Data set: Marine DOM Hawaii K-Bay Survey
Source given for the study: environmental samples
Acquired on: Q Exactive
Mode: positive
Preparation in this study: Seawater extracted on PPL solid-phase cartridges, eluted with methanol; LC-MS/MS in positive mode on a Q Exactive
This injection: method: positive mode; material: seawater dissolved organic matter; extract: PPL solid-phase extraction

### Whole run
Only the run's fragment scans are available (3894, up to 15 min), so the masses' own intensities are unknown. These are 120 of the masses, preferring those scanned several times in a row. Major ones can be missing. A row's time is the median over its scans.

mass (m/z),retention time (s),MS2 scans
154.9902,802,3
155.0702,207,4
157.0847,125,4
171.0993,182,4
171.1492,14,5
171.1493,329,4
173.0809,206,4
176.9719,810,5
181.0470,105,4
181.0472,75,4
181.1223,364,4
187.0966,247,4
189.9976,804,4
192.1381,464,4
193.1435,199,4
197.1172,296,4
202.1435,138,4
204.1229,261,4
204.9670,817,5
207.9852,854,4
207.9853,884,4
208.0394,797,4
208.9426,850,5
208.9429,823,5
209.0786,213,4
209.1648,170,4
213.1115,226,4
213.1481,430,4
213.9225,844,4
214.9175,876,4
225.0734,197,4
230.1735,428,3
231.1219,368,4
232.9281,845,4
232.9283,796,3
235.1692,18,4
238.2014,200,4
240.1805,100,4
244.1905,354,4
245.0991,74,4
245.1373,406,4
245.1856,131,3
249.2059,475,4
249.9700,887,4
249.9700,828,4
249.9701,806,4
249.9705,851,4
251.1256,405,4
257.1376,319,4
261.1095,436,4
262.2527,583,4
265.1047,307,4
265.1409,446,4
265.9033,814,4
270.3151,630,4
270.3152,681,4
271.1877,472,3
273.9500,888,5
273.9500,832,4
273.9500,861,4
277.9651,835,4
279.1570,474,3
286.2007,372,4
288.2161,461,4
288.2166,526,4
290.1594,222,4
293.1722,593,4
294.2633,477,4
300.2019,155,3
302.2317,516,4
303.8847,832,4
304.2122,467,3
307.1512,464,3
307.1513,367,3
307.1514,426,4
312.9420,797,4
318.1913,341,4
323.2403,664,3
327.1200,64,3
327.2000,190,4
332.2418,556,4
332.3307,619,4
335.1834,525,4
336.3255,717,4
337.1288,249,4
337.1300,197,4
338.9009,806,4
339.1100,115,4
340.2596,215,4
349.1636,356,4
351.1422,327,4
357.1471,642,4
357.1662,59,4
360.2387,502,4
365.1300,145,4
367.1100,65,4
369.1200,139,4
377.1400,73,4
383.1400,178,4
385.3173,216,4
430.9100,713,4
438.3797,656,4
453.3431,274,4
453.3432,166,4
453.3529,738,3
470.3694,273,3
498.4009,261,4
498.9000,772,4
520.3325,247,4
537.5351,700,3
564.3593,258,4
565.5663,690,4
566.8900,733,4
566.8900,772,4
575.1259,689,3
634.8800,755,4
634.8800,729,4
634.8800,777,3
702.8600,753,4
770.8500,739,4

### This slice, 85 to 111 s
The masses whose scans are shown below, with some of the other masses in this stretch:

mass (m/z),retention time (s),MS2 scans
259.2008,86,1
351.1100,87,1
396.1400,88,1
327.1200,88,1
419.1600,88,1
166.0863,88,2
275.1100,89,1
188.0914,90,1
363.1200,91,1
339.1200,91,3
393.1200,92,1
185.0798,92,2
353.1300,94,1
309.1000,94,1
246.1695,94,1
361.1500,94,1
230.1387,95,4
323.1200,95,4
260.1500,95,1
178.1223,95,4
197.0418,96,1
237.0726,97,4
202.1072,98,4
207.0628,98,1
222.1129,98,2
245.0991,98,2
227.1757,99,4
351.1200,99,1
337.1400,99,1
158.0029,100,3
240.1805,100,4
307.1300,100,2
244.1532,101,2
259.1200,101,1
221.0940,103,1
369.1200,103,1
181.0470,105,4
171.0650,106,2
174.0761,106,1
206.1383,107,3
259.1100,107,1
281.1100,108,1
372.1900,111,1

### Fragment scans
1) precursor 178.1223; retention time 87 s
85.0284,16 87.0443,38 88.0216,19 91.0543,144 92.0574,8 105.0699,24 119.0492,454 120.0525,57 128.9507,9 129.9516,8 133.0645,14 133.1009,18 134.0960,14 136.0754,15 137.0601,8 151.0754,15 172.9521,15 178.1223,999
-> Ion formula C11H16NO+; adduct and structure open.
Peaks:
- 178.1223 precursor
- 119.0492 C8H7O+ (C3H9N lost)
- 105.0699 C8H9+ (C3H7NO lost)
- 91.0543 C7H7+ (C4H9NO lost)

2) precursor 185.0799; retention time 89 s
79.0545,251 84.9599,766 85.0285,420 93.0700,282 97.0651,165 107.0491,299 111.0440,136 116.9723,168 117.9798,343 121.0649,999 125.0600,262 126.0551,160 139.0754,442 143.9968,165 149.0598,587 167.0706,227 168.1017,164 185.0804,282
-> Ion formula C9H13O4+; adduct and structure open.
Peaks:
- 185.0804 precursor
- 167.0706 C9H11O3+ (H2O lost)
- 149.0598 C9H9O2+ (2 H2O lost)
- 139.0754 C8H11O2+ (CH2O2 lost)
- 125.0600 C7H9O2+ (C2H4O2 lost)
- 121.0649 C8H9O+ (CH2O2 + H2O lost)
- 111.0440 C6H7O2+ (C3H6O2 lost)
- 107.0491 C7H7O+ (C2H6O3 lost)
- 97.0651 C6H9O+ (C3H4O3 lost)
- 93.0700 C7H9+ (C2H4O4 lost)
- 85.0285 C4H5O2+
- 79.0545 C6H7+

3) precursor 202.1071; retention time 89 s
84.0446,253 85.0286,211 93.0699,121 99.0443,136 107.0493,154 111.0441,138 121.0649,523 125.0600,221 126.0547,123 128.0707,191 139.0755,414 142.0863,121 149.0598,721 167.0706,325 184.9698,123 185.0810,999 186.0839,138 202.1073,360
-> Ion formula C9H16NO4+; adduct and structure open.
Peaks:
- 202.1073 precursor
- 185.0810 C9H13O4+ (NH3 lost)
- 167.0706 C9H11O3+ (H2O + NH3 lost)
- 149.0598 C9H9O2+ (2 H2O + NH3 lost)
- 142.0863 C7H12NO2+ (C2H4O2 lost)
- 139.0755 C8H11O2+ (CH5NO2 lost)
- 128.0707 C6H10NO2+ (C3H6O2 lost)
- 126.0547 C6H8NO2+ (C3H8O2 lost)
- 125.0600 C7H9O2+ (C2H7NO2 lost)
- 121.0649 C8H9O+
- 111.0441 C6H7O2+ (C3H9NO2 lost)
- 107.0493 C7H7O+
- 99.0443 C5H7O2+
- 93.0699 C7H9+
- 85.0286 C4H5O2+
- 84.0446 C4H6NO+

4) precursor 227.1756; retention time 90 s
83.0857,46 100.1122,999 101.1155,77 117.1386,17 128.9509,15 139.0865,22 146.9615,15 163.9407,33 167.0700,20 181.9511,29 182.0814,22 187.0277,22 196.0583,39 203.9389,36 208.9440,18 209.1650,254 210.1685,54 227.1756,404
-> Likely formula C12H22N2O2 ([M+H]+, ion C12H23N2O2+).
Peaks:
- 227.1756 precursor
- 209.1650 C12H21N2O+ (H2O lost)
- 100.1122 C6H14N+
- 83.0857 C6H11+
Structure candidates for C12H22N2O2 [M+H]+, most likely first:
- 37% 1,8-diazacyclotetradecane-2,7-dione, O=C1CCCCC(=O)NCCCCCCN1
- 63% something else

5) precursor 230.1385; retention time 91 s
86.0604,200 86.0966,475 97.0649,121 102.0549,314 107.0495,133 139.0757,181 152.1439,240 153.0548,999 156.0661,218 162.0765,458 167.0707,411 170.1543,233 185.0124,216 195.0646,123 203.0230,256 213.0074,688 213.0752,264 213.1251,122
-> Tentative composition C11H20NO4+. This spectrum alone may not be enough to confirm it.
Peaks:
- 167.0707 C9H11O3+
- 162.0765 C6H12NO4+ (C5H8 lost)
- 156.0661 C7H10NO3+ (C4H10O lost)
- 153.0548 C8H9O3+
- 152.1439 C10H18N+ (CH2O4 lost)
- 139.0757 C8H11O2+ (C3H9NO2 lost)
- 107.0495 C7H7O+
- 102.0549 C4H8NO2+
- 97.0649 C6H9O+
- 86.0966 C5H12N+
- 86.0604 C4H8NO+

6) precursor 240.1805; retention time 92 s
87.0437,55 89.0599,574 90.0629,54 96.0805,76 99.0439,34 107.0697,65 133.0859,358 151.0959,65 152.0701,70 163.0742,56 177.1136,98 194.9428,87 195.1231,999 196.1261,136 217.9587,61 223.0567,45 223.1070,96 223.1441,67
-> [M+NH4]+ of C10H22O5, probably 3,6,9,12-Tetraoxatetradecan-1-ol, CCOCCOCCOCCOCCO. Likely class: Organooxygen compounds.
Peaks:
- 195.1231 C8H19O5+ (C2H7N lost)
- 151.0959 C6H15O4+ (*OCCOCCOCCO)
- 107.0697 C4H11O3+ (*OCCOCCO)
- 89.0599 C4H9O2+
- 87.0437 C4H7O2+
Structure candidates for C10H22O5 [M+NH4]+, most likely first:
- 70% 3,6,9,12-Tetraoxatetradecan-1-ol, CCOCCOCCOCCOCCO
- 30% something else

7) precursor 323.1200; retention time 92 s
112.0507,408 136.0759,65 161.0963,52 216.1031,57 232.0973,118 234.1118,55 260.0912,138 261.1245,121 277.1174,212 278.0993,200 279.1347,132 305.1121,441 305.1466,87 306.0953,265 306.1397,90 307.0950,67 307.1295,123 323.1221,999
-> Precursor loses CH3NO to 278.0993.

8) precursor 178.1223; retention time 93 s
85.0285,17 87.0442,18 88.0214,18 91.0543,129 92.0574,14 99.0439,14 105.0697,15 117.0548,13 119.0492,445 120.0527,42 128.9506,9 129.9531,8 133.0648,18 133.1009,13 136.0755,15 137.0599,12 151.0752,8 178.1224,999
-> Ion formula C11H16NO+; adduct and structure open.
Peaks:
- 178.1224 precursor
- 133.0648 C9H9O+ (C2H7N lost)
- 119.0492 C8H7O+ (C3H9N lost)
- 91.0543 C7H7+ (C4H9NO lost)

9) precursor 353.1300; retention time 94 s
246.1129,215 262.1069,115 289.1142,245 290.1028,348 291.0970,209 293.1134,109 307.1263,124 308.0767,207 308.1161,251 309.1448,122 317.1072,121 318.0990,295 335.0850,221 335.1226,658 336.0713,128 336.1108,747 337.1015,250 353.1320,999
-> Precursor loses CH2O2 + H2O to 289.1142.

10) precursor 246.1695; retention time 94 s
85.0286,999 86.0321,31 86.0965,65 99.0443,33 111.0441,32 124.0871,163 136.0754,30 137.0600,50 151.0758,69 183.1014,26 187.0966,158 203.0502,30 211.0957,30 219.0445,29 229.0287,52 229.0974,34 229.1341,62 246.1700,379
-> Ion formula C12H24NO4+; adduct and structure open.
Peaks:
- 246.1700 precursor
- 187.0966 C9H15O4+ (C3H9N lost)
- 151.0758 C9H11O2+
- 86.0965 C5H12N+
- 85.0286 C4H5O2+

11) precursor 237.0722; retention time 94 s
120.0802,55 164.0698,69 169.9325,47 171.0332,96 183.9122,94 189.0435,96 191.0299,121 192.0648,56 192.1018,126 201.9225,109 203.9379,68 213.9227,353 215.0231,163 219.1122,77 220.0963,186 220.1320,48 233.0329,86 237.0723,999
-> Precursor loses C2H6O to 191.0299.

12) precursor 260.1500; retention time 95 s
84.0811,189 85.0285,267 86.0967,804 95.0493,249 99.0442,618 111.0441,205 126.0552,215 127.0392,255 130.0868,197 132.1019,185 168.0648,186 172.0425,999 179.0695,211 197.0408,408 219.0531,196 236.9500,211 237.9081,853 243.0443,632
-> Tentative composition C12H22NO5+. This spectrum alone may not be enough to confirm it.
Peaks:
- 179.0695 C10H11O3+
- 127.0392 C6H7O3+
- 111.0441 C6H7O2+
- 99.0442 C5H7O2+
- 95.0493 C6H7O+
- 85.0285 C4H5O2+

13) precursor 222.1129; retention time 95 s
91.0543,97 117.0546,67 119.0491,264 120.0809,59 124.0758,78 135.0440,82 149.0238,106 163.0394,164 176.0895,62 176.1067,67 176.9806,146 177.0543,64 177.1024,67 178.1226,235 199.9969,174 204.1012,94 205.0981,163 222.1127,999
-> Likely formula C12H15NO3 ([M+H]+, ion C12H16NO3+).
Peaks:
- 222.1127 precursor
- 204.1012 C12H14NO2+ (H2O lost)
- 178.1226 C11H16NO+ (CO2 lost)
- 177.0543 C10H9O3+ (C2H7N lost)
- 176.1067 C11H14NO+ (CH2O2 lost)
- 163.0394 C9H7O3+ (C3H9N lost)
- 149.0238 C8H5O3+ (C4H11N lost)
- 135.0440 C8H7O2+ (C4H9NO lost)
- 124.0758 C7H10NO+ (C5H6O2 lost)
- 120.0809 C8H10N+
- 119.0491 C8H7O+
- 117.0546 C5H9O3+
- 91.0543 C7H7+

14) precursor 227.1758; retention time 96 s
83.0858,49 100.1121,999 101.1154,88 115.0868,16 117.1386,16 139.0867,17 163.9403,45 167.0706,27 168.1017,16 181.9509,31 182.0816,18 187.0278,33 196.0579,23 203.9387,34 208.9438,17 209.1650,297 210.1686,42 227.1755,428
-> Likely formula C12H22N2O2 ([M+H]+, ion C12H23N2O2+).
Peaks:
- 227.1755 precursor
- 209.1650 C12H21N2O+ (H2O lost)
- 100.1121 C6H14N+
- 83.0858 C6H11+
Structure candidates for C12H22N2O2 [M+H]+, most likely first:
- 37% 1,8-diazacyclotetradecane-2,7-dione, O=C1CCCCC(=O)NCCCCCCN1
- 63% something else

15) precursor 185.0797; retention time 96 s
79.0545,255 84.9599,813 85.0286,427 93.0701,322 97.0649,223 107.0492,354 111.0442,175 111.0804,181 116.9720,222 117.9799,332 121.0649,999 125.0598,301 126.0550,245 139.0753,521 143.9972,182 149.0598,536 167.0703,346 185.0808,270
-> Ion formula C9H13O4+; adduct and structure open.
Peaks:
- 185.0808 precursor
- 167.0703 C9H11O3+ (H2O lost)
- 149.0598 C9H9O2+ (2 H2O lost)
- 139.0753 C8H11O2+ (CH2O2 lost)
- 125.0598 C7H9O2+ (C2H4O2 lost)
- 121.0649 C8H9O+ (CH2O2 + H2O lost)
- 111.0804 C7H11O+ (C2H2O3 lost)
- 111.0442 C6H7O2+ (C3H6O2 lost)
- 107.0492 C7H7O+ (C2H6O3 lost)
- 97.0649 C6H9O+ (C3H4O3 lost)
- 93.0701 C7H9+ (C2H4O4 lost)
- 85.0286 C4H5O2+
- 79.0545 C6H7+

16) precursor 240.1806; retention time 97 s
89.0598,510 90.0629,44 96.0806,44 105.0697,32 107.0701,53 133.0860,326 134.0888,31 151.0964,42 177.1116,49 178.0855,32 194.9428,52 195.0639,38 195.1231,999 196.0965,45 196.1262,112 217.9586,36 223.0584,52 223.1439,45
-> [M+NH4]+ of C10H22O5, probably 3,6,9,12-Tetraoxatetradecan-1-ol, CCOCCOCCOCCOCCO. Likely class: Organooxygen compounds.
Peaks:
- 195.1231 C8H19O5+ (C2H7N lost)
- 177.1116 C8H17O4+
- 151.0964 C6H15O4+ (*OCCOCCOCCO)
- 107.0701 C4H11O3+ (*OCCOCCO)
- 89.0598 C4H9O2+
Structure candidates for C10H22O5 [M+NH4]+, most likely first:
- 71% 3,6,9,12-Tetraoxatetradecan-1-ol, CCOCCOCCOCCOCCO
- 29% something else

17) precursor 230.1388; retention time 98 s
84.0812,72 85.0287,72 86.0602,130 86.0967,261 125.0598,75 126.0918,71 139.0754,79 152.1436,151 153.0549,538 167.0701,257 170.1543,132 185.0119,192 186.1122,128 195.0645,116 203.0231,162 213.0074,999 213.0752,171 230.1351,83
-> Ion formula C11H20NO4+; adduct and structure open. This scan alone may not settle the call.

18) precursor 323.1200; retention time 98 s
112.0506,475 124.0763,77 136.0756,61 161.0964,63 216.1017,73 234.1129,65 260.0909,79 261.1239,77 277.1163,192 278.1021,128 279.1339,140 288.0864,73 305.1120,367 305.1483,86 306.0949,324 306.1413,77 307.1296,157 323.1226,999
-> Precursor loses NH3 to 306.0949. Small ions: 124.0763 C7H10NO+.

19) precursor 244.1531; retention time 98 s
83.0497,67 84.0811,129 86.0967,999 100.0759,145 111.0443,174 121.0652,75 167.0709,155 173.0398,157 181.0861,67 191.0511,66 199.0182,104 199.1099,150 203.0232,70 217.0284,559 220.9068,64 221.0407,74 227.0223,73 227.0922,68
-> Small ions: 111.0443 C6H7O2+, 100.0759 C5H10NO+, 86.0967 C5H12N+, 84.0811 C5H10N+, 83.0497 C5H7O+. Often a marker: 86.0967 (leucine or isoleucine immonium); isomers are possible.

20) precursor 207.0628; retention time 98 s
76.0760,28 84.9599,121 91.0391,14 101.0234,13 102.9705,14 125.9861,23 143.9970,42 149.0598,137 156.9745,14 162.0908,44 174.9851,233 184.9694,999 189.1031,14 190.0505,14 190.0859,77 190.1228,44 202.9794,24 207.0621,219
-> Ion formula C9H12NaO4+; adduct and structure open. This ion alone may not settle the call. Some main peaks are unassigned, so the spectrum may be mixed.

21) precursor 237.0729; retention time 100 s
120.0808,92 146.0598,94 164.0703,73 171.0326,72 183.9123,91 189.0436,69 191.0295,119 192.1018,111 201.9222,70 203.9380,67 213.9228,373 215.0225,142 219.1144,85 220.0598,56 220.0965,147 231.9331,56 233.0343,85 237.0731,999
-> Not annotated.

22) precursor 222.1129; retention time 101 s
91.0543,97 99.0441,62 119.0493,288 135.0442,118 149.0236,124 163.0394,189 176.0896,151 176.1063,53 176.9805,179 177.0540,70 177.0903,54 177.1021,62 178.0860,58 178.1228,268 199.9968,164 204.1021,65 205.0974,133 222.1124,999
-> Likely formula C12H15NO3 ([M+H]+, ion C12H16NO3+).
Peaks:
- 222.1124 precursor
- 204.1021 C12H14NO2+ (H2O lost)
- 178.1228 C11H16NO+ (CO2 lost)
- 178.0860 C10H12NO2+ (C2H4O lost)
- 177.0540 C10H9O3+ (C2H7N lost)
- 176.1063 C11H14NO+ (CH2O2 lost)
- 163.0394 C9H7O3+ (C3H9N lost)
- 149.0236 C8H5O3+ (C4H11N lost)
- 135.0442 C8H7O2+ (C4H9NO lost)
- 119.0493 C8H7O+
- 99.0441 C5H7O2+
- 91.0543 C7H7+

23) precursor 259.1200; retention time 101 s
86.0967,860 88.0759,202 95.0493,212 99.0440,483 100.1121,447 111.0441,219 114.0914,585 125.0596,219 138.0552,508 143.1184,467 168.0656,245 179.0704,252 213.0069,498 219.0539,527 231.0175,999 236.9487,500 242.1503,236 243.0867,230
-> Small ions: 143.1184 C7H15N2O+, 138.0552 C7H8NO2+, 100.1121 C6H14N+, 88.0759 C4H10NO+, 86.0967 C5H12N+. Often a marker: 86.0967 (leucine or isoleucine immonium); isomers are possible.

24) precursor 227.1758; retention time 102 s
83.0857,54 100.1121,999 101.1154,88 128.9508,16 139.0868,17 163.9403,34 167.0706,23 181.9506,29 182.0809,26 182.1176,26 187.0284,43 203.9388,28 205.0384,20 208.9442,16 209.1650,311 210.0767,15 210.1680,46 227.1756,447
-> Likely formula C12H22N2O2 ([M+H]+, ion C12H23N2O2+).
Peaks:
- 227.1756 precursor
- 209.1650 C12H21N2O+ (H2O lost)
- 100.1121 C6H14N+
- 83.0857 C6H11+
Structure candidates for C12H22N2O2 [M+H]+, most likely first:
- 37% 1,8-diazacyclotetradecane-2,7-dione, O=C1CCCCC(=O)NCCCCCCN1
- 63% something else

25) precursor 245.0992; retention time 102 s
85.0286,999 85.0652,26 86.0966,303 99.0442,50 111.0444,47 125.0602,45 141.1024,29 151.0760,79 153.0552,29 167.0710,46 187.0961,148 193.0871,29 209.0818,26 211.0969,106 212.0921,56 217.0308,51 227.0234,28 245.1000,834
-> Small ions: 86.0966 C5H12N+. Often a marker: 86.0966 (leucine or isoleucine immonium); isomers are possible.

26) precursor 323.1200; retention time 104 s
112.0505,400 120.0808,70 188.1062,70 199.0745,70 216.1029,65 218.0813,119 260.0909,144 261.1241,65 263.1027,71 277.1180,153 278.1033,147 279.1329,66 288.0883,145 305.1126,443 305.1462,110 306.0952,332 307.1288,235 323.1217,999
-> Small ions: 120.0808 C8H10N+, 112.0505 C4H6N3O+. Often a marker: 120.0808 (phenylalanine immonium); isomers are possible. Ranked ion formulas (unconfirmed): C13H20N2NaO6+ 0.33.

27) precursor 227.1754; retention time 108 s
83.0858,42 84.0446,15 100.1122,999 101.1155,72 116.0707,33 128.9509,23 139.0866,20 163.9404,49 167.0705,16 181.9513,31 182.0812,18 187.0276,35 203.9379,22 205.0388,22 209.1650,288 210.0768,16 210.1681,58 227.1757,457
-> Likely formula C12H22N2O2 ([M+H]+, ion C12H23N2O2+).
Peaks:
- 227.1757 precursor
- 209.1650 C12H21N2O+ (H2O lost)
- 100.1122 C6H14N+
- 83.0858 C6H11+
Structure candidates for C12H22N2O2 [M+H]+, most likely first:
- 37% 1,8-diazacyclotetradecane-2,7-dione, O=C1CCCCC(=O)NCCCCCCN1
- 63% something else

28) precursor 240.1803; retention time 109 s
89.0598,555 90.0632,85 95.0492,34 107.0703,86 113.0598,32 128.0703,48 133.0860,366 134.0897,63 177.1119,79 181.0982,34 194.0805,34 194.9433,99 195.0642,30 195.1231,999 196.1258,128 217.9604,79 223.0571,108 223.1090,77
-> [M+NH4]+ of C10H22O5, probably 3,6,9,12-Tetraoxatetradecan-1-ol, CCOCCOCCOCCOCCO.
Peaks:
- 195.1231 C8H19O5+ (C2H7N lost)
- 177.1119 C8H17O4+
- 107.0703 C4H11O3+ (*OCCOCCO)
- 89.0598 C4H9O2+
Structure candidates for C10H22O5 [M+NH4]+, most likely first:
- 70% 3,6,9,12-Tetraoxatetradecan-1-ol, CCOCCOCCOCCOCCO
- 30% something else

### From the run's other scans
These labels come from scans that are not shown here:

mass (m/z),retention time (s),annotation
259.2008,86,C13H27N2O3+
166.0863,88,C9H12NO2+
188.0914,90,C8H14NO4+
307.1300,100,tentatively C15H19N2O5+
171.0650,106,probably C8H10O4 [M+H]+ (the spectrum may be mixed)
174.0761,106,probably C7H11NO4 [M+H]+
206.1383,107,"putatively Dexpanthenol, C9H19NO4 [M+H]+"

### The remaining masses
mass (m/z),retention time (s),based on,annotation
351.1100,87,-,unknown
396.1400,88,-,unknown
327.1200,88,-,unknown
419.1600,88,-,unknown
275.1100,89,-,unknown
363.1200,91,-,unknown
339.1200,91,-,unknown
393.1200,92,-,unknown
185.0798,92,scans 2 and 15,C9H13O4+
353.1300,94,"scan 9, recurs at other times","unknown (perhaps background, or a peak's tail)"
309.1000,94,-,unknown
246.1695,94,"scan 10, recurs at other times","C12H24NO4+ (perhaps background, or a peak's tail)"
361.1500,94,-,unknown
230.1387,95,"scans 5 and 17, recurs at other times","tentatively C11H20NO4+ (perhaps background, or a peak's tail)"
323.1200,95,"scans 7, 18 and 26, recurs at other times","unknown (perhaps background, or a peak's tail)"
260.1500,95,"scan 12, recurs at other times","tentatively C12H22NO5+ (perhaps background, or a peak's tail)"
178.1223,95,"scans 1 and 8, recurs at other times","C11H16NO+ (perhaps background, or a peak's tail)"
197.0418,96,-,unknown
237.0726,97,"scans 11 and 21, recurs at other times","unknown (perhaps background, or a peak's tail)"
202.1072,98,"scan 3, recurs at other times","C9H16NO4+ (perhaps background, or a peak's tail)"
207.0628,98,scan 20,probably C9H12NaO4+ (the spectrum may be mixed)
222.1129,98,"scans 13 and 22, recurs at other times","probably C12H15NO3 [M+H]+ (perhaps background, or a peak's tail)"
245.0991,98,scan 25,unknown
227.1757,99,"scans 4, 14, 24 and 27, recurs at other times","probably C12H22N2O2 [M+H]+ (perhaps background, or a peak's tail)"
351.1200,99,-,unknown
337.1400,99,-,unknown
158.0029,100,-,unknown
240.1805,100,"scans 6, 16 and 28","likely 3,6,9,12-Tetraoxatetradecan-1-ol, C10H22O5 [M+NH4]+, usually a lab contaminant"
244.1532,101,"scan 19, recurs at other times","unknown (perhaps background, or a peak's tail)"
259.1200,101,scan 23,unknown
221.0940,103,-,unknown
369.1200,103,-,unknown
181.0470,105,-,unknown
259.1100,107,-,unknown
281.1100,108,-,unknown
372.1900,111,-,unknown